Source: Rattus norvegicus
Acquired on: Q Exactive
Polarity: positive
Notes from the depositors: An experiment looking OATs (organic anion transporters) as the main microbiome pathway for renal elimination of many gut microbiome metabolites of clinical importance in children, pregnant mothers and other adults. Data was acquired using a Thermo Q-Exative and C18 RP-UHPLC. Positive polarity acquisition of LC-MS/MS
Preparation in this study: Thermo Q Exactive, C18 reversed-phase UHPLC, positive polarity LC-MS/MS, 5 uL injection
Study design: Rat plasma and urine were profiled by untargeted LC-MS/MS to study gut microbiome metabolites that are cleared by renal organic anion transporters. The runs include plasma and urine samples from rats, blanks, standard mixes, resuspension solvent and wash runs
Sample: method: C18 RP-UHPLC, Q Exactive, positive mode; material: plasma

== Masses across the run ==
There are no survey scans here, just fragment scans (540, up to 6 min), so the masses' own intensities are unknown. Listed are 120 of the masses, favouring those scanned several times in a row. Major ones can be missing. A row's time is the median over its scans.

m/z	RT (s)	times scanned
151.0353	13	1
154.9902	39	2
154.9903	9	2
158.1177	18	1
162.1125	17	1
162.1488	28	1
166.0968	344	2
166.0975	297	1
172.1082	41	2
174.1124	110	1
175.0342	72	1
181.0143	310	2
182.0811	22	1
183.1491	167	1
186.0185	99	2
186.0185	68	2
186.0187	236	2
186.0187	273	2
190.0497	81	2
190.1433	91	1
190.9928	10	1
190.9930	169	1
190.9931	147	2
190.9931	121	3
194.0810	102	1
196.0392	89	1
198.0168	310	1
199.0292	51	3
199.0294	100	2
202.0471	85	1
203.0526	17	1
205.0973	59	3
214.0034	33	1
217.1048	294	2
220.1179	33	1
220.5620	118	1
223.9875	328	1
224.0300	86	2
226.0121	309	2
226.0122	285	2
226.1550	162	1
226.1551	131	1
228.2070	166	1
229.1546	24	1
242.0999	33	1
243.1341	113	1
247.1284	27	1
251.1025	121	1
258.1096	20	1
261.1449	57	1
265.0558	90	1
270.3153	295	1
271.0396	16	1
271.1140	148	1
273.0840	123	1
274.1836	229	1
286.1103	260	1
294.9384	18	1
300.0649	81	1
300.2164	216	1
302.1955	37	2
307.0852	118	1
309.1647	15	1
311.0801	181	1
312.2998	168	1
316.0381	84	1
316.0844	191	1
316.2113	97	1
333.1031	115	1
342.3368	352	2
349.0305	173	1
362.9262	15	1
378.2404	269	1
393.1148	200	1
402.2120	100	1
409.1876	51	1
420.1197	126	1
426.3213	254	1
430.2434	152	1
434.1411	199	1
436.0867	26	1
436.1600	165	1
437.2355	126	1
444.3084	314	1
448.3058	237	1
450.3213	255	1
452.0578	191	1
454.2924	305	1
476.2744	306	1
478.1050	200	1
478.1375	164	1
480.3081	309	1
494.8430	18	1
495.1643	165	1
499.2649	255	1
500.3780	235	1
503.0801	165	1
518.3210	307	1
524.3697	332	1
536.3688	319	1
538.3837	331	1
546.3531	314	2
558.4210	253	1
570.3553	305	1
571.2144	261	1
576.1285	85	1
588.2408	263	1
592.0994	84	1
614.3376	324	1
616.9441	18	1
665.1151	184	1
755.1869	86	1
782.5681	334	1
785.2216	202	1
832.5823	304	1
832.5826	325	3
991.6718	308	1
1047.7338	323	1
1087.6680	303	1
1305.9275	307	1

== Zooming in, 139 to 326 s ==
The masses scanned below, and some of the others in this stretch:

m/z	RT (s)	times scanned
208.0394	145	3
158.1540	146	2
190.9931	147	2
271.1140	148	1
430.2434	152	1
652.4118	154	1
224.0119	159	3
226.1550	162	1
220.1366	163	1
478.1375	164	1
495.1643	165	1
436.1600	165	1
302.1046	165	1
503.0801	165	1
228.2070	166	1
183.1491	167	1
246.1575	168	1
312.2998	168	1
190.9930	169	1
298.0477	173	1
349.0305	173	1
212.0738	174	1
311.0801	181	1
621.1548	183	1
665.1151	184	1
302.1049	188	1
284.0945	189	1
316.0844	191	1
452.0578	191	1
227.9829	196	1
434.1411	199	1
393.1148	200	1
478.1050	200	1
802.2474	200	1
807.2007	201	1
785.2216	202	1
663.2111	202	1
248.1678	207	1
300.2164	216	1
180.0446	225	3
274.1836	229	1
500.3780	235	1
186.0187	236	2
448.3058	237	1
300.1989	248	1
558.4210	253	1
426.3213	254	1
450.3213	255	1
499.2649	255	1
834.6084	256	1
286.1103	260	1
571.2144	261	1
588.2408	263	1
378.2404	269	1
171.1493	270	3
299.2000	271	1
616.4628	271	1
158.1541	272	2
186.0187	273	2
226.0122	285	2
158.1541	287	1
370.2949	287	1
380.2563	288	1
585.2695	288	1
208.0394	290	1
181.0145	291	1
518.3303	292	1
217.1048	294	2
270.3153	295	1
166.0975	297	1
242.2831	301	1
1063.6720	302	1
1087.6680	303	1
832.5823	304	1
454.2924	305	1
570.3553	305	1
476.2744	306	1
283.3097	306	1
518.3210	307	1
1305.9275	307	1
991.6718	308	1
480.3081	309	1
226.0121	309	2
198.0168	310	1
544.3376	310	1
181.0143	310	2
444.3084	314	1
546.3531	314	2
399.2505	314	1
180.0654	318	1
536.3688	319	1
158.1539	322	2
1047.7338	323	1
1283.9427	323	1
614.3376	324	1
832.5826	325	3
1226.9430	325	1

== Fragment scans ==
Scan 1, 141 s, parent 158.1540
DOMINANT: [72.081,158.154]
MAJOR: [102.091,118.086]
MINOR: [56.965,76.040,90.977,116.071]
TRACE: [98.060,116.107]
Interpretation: Neutral losses: C4H8 to 102.091. C9H20NO+; most likely C9H19NO as [M+H]+. No structure assigned. (p = 0.72)

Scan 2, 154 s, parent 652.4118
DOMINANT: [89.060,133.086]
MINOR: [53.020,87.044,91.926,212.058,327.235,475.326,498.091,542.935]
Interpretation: [M+NH4]+ of C28H58O15, probably HO-PEG14-OH, OCCOCCOCCOCCOCCOCCOCCOCCOCCOCCOCCOCCOCCOCCO. (p = 0.83).
Candidates for C28H58O15 [M+NH4]+, with the chance of each: HO-PEG14-OH, OCCOCCOCCOCCOCCOCCOCCOCCOCCOCCOCCOCCOCCOCCO 83%; other 17%

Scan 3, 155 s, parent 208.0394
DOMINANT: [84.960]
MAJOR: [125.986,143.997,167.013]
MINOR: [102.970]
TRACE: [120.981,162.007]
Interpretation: Probably not a sample metabolite as such: calcium adduct ion, CaC7H10N3O2+. (p = 0.60)

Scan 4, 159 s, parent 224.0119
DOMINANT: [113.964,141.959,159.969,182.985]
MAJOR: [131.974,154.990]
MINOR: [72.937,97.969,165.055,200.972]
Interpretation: Likely inorganic or metal-containing ion. (p = 0.80)

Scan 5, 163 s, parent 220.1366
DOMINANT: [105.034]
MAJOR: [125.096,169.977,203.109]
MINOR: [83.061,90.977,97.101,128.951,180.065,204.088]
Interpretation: Neutral losses: NH3 to 203.109. Ion formula probably C10H22NO2S+.

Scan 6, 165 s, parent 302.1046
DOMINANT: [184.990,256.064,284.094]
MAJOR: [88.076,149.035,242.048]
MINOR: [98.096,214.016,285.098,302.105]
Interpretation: Neutral losses: H2O to 284.094, C2H6O to 256.064. [M+H]+ of C13H19NO5S, probably 4-[3-hydroxypropyl(propyl)sulfamoyl]benzoic acid, CCCN(CCCO)S(=O)(=O)c1ccc(C(=O)O)cc1. (p = 0.76).
Candidates for C13H19NO5S [M+H]+, with the chance of each: 4-[3-hydroxypropyl(propyl)sulfamoyl]benzoic acid, CCCN(CCCO)S(=O)(=O)c1ccc(C(=O)O)cc1 76%; other 24%

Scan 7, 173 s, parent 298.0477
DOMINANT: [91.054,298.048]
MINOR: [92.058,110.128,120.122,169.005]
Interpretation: Neutral losses: C5H7NO3 to 169.005. Fragments with one fitting formula: 91.054 C7H7+. Commonly read as 91.054 (benzyl or tropylium), though other structures fit. No formula scored well. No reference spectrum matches.

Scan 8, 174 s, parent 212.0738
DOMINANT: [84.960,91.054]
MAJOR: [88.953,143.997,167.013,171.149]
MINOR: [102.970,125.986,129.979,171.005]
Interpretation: Fragments with one fitting formula: 91.054 C7H7+. Commonly read as 91.054 (benzyl or tropylium), though other structures fit. No formula scored well. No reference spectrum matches.

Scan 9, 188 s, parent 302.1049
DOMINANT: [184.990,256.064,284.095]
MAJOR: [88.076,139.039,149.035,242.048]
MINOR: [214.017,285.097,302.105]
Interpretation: Neutral losses: H2O to 284.095, C2H6O to 256.064. [M+H]+ of C13H19NO5S, probably 4-[3-hydroxypropyl(propyl)sulfamoyl]benzoic acid, CCCN(CCCO)S(=O)(=O)c1ccc(C(=O)O)cc1. (p = 0.77).
Candidates for C13H19NO5S [M+H]+, with the chance of each: 4-[3-hydroxypropyl(propyl)sulfamoyl]benzoic acid, CCCN(CCCO)S(=O)(=O)c1ccc(C(=O)O)cc1 77%; other 23%

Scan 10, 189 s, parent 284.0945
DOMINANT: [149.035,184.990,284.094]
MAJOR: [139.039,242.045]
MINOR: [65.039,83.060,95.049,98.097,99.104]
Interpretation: Appears at about the same time as scan 9, and together they fit one molecule, C13H19NO5S, as [M+H]+ there and [M+H-H2O]+ here. That would make the ion C13H18NO4S+.
Candidates for C13H17NO4S [M+H]+, with the chance of each: 4-[prop-2-enyl(propyl)sulfamoyl]benzoic acid, C=CCN(CCC)S(=O)(=O)c1ccc(C(=O)O)cc1 (in silico) 15%; other 85%

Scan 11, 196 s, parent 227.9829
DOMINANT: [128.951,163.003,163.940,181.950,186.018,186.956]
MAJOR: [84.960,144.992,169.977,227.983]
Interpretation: Likely inorganic or metal-containing ion. (p = 0.80)

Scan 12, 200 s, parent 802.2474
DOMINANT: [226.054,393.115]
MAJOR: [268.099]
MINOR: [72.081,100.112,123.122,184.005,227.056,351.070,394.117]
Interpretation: Fragments with one fitting formula: 100.112 C6H14N+, 72.081 C4H10N+. No formula scored well. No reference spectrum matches.

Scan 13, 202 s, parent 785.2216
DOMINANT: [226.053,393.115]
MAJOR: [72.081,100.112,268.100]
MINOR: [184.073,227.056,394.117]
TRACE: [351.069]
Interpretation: Possibly a dimer of the ion at 393.115. Fragments with one fitting formula: 100.112 C6H14N+, 72.081 C4H10N+. No formula scored well. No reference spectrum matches.

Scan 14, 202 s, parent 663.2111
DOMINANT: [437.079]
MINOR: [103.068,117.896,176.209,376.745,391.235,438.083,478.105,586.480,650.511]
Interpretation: Formula candidates: C22H40N4O17P+ 0.14. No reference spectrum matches.

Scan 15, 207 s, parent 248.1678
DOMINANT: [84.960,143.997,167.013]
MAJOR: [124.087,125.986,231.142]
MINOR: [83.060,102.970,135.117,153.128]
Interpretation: Neutral losses: NH3 to 231.142. Composition C12H26NO2S+; not identified further. A better scan would help confirm this. Much of the strong signal is not assigned to this ion.

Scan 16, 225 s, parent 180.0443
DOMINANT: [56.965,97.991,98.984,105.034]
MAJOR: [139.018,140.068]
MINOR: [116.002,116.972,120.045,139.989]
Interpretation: Probably not a sample metabolite as such: calcium adduct ion, CaC6H10N3O+. A better scan would help confirm this. (p = 0.71)

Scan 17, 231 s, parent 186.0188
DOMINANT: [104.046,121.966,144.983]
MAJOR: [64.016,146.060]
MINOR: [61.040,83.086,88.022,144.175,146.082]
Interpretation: No formula scored well. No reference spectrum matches.

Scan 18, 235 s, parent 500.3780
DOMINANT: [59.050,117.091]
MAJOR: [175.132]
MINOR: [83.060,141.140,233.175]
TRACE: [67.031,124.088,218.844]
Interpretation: [M+NH4]+ of C24H50O9, probably PPG (8), CC(O)COC(C)COC(C)COC(C)COC(C)COC(C)COC(C)COC(C)CO. (p = 0.71). Class: Organooxygen compounds.
Candidates for C24H50O9 [M+NH4]+, with the chance of each: PPG (8), CC(O)COC(C)COC(C)COC(C)COC(C)COC(C)COC(C)COC(C)CO 71%; CC(O)COC(C)COC(C)COC(C)COCC(C)OCC(C)OCC(C)OCC(C)O 6%; other 23%

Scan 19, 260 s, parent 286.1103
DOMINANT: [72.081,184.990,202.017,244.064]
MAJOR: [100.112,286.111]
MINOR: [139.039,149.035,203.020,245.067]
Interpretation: Putatively probenecid (C13H19NO4S, [M+H]+): CCCN(CCC)S(=O)(=O)c1ccc(C(=O)O)cc1

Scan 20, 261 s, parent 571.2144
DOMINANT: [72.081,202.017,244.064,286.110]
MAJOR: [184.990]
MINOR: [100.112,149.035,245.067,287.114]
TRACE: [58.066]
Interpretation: Comes out with scan 19, and the two masses fit one molecule, C13H19NO4S, as [M+H]+ there and [2M+H]+ here. [2M+H]+ of C13H19NO4S, probably probenecid, CCCN(CCC)S(=O)(=O)c1ccc(C(=O)O)cc1. Another ion of the same compound would help confirm this. (p = 0.82)

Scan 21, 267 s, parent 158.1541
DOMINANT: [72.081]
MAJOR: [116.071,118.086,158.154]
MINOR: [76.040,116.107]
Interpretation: Neutral losses: C3H6 to 116.107. C9H20NO+; most likely C9H19NO as [M+H]+. No structure assigned. (p = 0.72)

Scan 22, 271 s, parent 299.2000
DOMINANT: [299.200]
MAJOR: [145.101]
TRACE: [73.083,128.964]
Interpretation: Ion formula probably C20H27O2+. (p = 0.85)

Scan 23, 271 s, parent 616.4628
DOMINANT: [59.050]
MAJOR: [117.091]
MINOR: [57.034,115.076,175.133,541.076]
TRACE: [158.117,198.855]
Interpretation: [M+NH4]+ of C30H62O11, probably PPG (10), CC(O)COC(C)COC(C)COC(C)COC(C)COC(C)COC(C)COC(C)COC(C)COC(C)CO. (p = 0.81).
Candidates for C30H62O11 [M+NH4]+, with the chance of each: PPG (10), CC(O)COC(C)COC(C)COC(C)COC(C)COC(C)COC(C)COC(C)COC(C)COC(C)CO 81%; CC(O)COC(C)COC(C)COC(C)COC(C)COCC(C)OCC(C)OCC(C)OCC(C)OCC(C)O 6%; other 13%

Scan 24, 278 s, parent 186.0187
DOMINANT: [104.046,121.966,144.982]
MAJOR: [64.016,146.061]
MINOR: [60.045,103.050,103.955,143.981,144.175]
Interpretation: Fragments with one fitting formula: 60.045 C2H6NO+. No formula scored well. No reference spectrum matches.

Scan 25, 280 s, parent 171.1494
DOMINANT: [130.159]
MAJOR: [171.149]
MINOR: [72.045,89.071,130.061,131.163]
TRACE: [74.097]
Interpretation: Ion formula probably C9H19N2O+. The call may need more than this one scan. Much of the strong signal is not assigned to this ion.

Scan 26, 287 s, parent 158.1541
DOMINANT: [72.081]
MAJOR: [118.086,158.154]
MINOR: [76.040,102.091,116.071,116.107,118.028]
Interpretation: Neutral losses: C3H6 to 116.107. C9H20NO+; most likely C9H19NO as [M+H]+. No structure assigned. (p = 0.72)

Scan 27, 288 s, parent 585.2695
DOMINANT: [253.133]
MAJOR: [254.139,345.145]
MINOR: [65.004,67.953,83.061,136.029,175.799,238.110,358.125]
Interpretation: C33H37N4O6+; most likely C33H36N4O6 as [M+H]+. No structure assigned. (p = 0.90). Class: Tetrapyrroles and derivatives.
Candidates for C33H36N4O6 [M+H]+, with the chance of each: C=CC1=C(C)C(=Cc2[nH]c(Cc3[nH]c(C=C4NC(=O)C(C)=C4CCC(=O)O)c(CCC(=O)O)c3C)c(C)c2C=C)NC1=O 14%; C=CC1=C(C)C(=O)NC1=Cc1[nH]c(Cc2[nH]c(C=C3NC(=O)C(C)=C3CCC(=O)O)c(CCC(=O)O)c2C)c(C=C)c1C 7%; C=C=c1c(C)c(O)[nH]c1=Cc1[nH]c(Cc2[nH]c(C=c3[nH]c(O)c(C)c3=CCC(=O)O)c(CCC(=O)O)c2C)c(C)c1C=C 4%; other 75%

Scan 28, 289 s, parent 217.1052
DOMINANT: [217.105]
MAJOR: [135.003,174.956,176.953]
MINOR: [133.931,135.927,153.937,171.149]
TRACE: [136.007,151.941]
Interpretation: Likely inorganic or metal-containing ion. (p = 0.80)

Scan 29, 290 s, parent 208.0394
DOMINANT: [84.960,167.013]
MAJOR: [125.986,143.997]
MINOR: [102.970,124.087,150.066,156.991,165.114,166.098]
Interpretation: Probably not a sample metabolite as such: calcium adduct ion, CaC7H10N3O2+. (p = 0.60)

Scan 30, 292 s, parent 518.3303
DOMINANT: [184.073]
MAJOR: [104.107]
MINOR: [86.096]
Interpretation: Fragments with one fitting formula: 104.107 C5H14NO+, 86.096 C5H12N+. Commonly read as 104.107 (choline), though other structures fit. No formula scored well. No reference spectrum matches.

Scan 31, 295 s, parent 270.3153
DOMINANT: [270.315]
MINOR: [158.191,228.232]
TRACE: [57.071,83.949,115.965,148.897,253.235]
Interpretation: Ion formula probably C18H40N+.

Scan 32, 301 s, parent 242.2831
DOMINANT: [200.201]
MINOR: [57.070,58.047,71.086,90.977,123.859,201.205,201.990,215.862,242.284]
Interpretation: Composition C16H36N+; not identified further. Much of the strong signal is not assigned to this ion.

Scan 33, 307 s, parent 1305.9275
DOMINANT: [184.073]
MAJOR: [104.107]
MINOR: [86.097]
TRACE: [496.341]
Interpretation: Fragments with one fitting formula: 104.107 C5H14NO+, 86.097 C5H12N+. Commonly read as 104.107 (choline), though other structures fit. No formula scored well. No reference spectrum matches.

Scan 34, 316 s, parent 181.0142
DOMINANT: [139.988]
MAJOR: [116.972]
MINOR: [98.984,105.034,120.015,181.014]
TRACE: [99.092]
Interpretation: Probably not a sample metabolite as such: nickel adduct ion, NiC6H9N3+. (p = 0.50)

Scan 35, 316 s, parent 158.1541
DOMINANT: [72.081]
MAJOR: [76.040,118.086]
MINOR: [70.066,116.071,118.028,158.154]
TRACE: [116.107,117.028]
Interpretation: C9H20NO+; most likely C9H19NO as [M+H]+. No structure assigned. (p = 0.71)

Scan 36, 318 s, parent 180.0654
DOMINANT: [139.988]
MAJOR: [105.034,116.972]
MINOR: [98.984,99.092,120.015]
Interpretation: Neutral losses: C2H5NO2 to 105.034. Composition C9H10NO3+; not identified further. Much of the strong signal is not assigned to this ion.

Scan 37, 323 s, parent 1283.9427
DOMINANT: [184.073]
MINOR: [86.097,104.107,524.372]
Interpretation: Fragments with one fitting formula: 104.107 C5H14NO+, 86.097 C5H12N+. No formula scored well. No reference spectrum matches.

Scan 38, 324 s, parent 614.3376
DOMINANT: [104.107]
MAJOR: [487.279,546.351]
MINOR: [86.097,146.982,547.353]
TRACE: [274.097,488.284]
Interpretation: Fragments with one fitting formula: 104.107 C5H14NO+, 86.097 C5H12N+. Commonly read as 104.107 (choline), though other structures fit. No formula scored well. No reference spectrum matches.

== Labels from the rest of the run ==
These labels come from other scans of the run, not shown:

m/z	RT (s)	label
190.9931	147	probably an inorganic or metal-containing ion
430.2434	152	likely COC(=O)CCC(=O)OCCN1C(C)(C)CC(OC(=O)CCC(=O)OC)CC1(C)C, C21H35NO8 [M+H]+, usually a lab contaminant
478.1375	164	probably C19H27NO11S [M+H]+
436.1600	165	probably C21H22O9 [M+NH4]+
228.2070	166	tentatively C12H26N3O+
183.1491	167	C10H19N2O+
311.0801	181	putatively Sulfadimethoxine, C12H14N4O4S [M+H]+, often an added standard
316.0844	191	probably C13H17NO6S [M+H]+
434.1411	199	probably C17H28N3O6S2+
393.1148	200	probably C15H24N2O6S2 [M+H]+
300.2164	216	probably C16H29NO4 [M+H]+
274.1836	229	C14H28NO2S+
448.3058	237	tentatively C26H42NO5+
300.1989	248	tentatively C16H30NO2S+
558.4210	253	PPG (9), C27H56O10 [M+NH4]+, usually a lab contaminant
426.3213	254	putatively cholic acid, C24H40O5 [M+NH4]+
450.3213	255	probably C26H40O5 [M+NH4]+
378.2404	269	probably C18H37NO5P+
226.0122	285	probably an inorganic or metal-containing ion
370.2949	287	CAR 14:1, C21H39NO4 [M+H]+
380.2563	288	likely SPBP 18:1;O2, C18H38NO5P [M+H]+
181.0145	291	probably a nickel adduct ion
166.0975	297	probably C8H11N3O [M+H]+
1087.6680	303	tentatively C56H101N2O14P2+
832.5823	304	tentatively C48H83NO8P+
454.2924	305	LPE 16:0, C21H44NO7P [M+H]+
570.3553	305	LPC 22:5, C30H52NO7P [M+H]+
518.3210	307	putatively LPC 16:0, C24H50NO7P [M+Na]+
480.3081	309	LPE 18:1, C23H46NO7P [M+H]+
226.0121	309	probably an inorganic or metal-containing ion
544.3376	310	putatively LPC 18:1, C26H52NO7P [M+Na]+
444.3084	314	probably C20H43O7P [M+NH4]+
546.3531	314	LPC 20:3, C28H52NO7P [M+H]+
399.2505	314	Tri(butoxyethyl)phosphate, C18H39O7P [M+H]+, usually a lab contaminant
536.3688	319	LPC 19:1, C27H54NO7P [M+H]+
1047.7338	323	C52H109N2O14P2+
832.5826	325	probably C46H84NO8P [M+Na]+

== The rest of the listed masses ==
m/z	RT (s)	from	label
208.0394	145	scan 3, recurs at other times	probably a calcium adduct ion (perhaps background, or a peak's tail)
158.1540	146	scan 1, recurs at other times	probably C9H19NO [M+H]+ (perhaps background, or a peak's tail)
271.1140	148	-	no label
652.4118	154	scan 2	likely HO-PEG14-OH, C28H58O15 [M+NH4]+, usually a lab contaminant
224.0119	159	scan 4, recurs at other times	probably an inorganic or metal-containing ion (perhaps background, or a peak's tail)
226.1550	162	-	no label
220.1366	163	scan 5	tentatively C10H22NO2S+
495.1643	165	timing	probably [M+NH4]+ of the molecule that gives 478.1375 (C19H27NO11S)
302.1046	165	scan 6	likely 4-[3-hydroxypropyl(propyl)sulfamoyl]benzoic acid, C13H19NO5S [M+H]+
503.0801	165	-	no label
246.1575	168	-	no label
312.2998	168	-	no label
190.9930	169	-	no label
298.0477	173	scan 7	no label
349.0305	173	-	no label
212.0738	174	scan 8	no label
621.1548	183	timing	probably [2M+H]+ of the molecule that gives 311.0801 (putatively Sulfadimethoxine), often an added standard
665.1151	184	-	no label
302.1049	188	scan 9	likely 4-[3-hydroxypropyl(propyl)sulfamoyl]benzoic acid, C13H19NO5S [M+H]+
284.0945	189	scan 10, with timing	probably [M+H-H2O]+ of the molecule that gives 302.1049 (C13H19NO5S)
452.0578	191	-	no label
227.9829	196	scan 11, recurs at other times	probably an inorganic or metal-containing ion (perhaps background, or a peak's tail)
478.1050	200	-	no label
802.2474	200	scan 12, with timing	probably [2M+NH4]+ of the molecule that gives 393.1148 (C15H24N2O6S2)
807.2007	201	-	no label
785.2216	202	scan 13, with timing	probably [2M+H]+ of the molecule that gives 393.1148 (C15H24N2O6S2)
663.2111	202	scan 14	no label
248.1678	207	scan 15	probably C12H26NO2S+ (the spectrum may be mixed)
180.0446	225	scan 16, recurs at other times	probably a calcium adduct ion (perhaps background, or a peak's tail)
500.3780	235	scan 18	likely PPG (8), C24H50O9 [M+NH4]+, usually a lab contaminant
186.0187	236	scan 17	no label
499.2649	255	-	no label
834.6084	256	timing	probably [2M+NH4]+ of the molecule that gives 426.3213 (putatively cholic acid)
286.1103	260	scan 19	putatively probenecid, C13H19NO4S [M+H]+
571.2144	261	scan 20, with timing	probably [2M+H]+ of the molecule that gives 286.1103 (putatively probenecid)
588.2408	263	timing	probably [2M+NH4]+ of the molecule that gives 286.1103 (putatively probenecid)
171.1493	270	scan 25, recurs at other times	tentatively C9H19N2O+ (the spectrum may be mixed) (perhaps background, or a peak's tail)
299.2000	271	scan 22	tentatively C20H27O2+
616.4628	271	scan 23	likely PPG (10), C30H62O11 [M+NH4]+, usually a lab contaminant
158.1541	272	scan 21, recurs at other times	probably C9H19NO [M+H]+ (perhaps background, or a peak's tail)
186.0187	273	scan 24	no label
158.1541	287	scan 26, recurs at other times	probably C9H19NO [M+H]+ (perhaps background, or a peak's tail)
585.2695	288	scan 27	probably C33H36N4O6 [M+H]+
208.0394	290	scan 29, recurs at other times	probably a calcium adduct ion (perhaps background, or a peak's tail)
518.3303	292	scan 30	no label
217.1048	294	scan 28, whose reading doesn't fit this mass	no label
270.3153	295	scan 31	tentatively C18H40N+
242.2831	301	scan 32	probably C16H36N+ (the spectrum may be mixed)
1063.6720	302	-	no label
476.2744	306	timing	probably [M+Na]+ of the molecule that gives 454.2924 (LPE 16:0)
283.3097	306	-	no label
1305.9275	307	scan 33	no label
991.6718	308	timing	probably [2M+H]+ of the molecule that gives 518.3210 (putatively LPC 16:0)
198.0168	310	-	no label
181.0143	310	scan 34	probably a nickel adduct ion
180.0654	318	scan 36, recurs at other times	probably C9H10NO3+ (the spectrum may be mixed) (perhaps background, or a peak's tail)
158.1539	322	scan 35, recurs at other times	probably C9H19NO [M+H]+ (perhaps background, or a peak's tail)
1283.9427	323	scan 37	no label
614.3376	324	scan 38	no label
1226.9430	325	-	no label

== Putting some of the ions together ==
- At 164 s, 2 masses probably come from one molecule, C19H27NO11S: 478.1375 [M+H]+ and 495.1643 [M+NH4]+.
- At 181 s, 2 masses probably come from one molecule, putatively Sulfadimethoxine (C12H14N4O4S), often an added standard: 311.0801 [M+H]+ and 621.1548 [2M+H]+.
- At 188 s, 2 masses probably come from one molecule, likely 4-[3-hydroxypropyl(propyl)sulfamoyl]benzoic acid (C13H19NO5S): 302.1049 [M+H]+ and 284.0945 [M+H-H2O]+.
- At 200 s, 3 masses probably come from one molecule, C15H24N2O6S2: 393.1148 [M+H]+, 785.2216 [2M+H]+ and 802.2474 [2M+NH4]+.
- At 254 s, 2 masses probably come from one molecule, putatively cholic acid (C24H40O5): 426.3213 [M+NH4]+ and 834.6084 [2M+NH4]+.
- At 260 s, 3 masses probably come from one molecule, putatively probenecid (C13H19NO4S): 286.1103 [M+H]+, 571.2144 [2M+H]+ and 588.2408 [2M+NH4]+.
- At 305 s, 2 masses probably come from one molecule, LPE 16:0 (C21H44NO7P): 454.2924 [M+H]+ and 476.2744 [M+Na]+.
- At 307 s, 2 masses probably come from one molecule, putatively LPC 16:0 (C24H50NO7P): 518.3210 [M+Na]+ and 991.6718 [2M+H]+.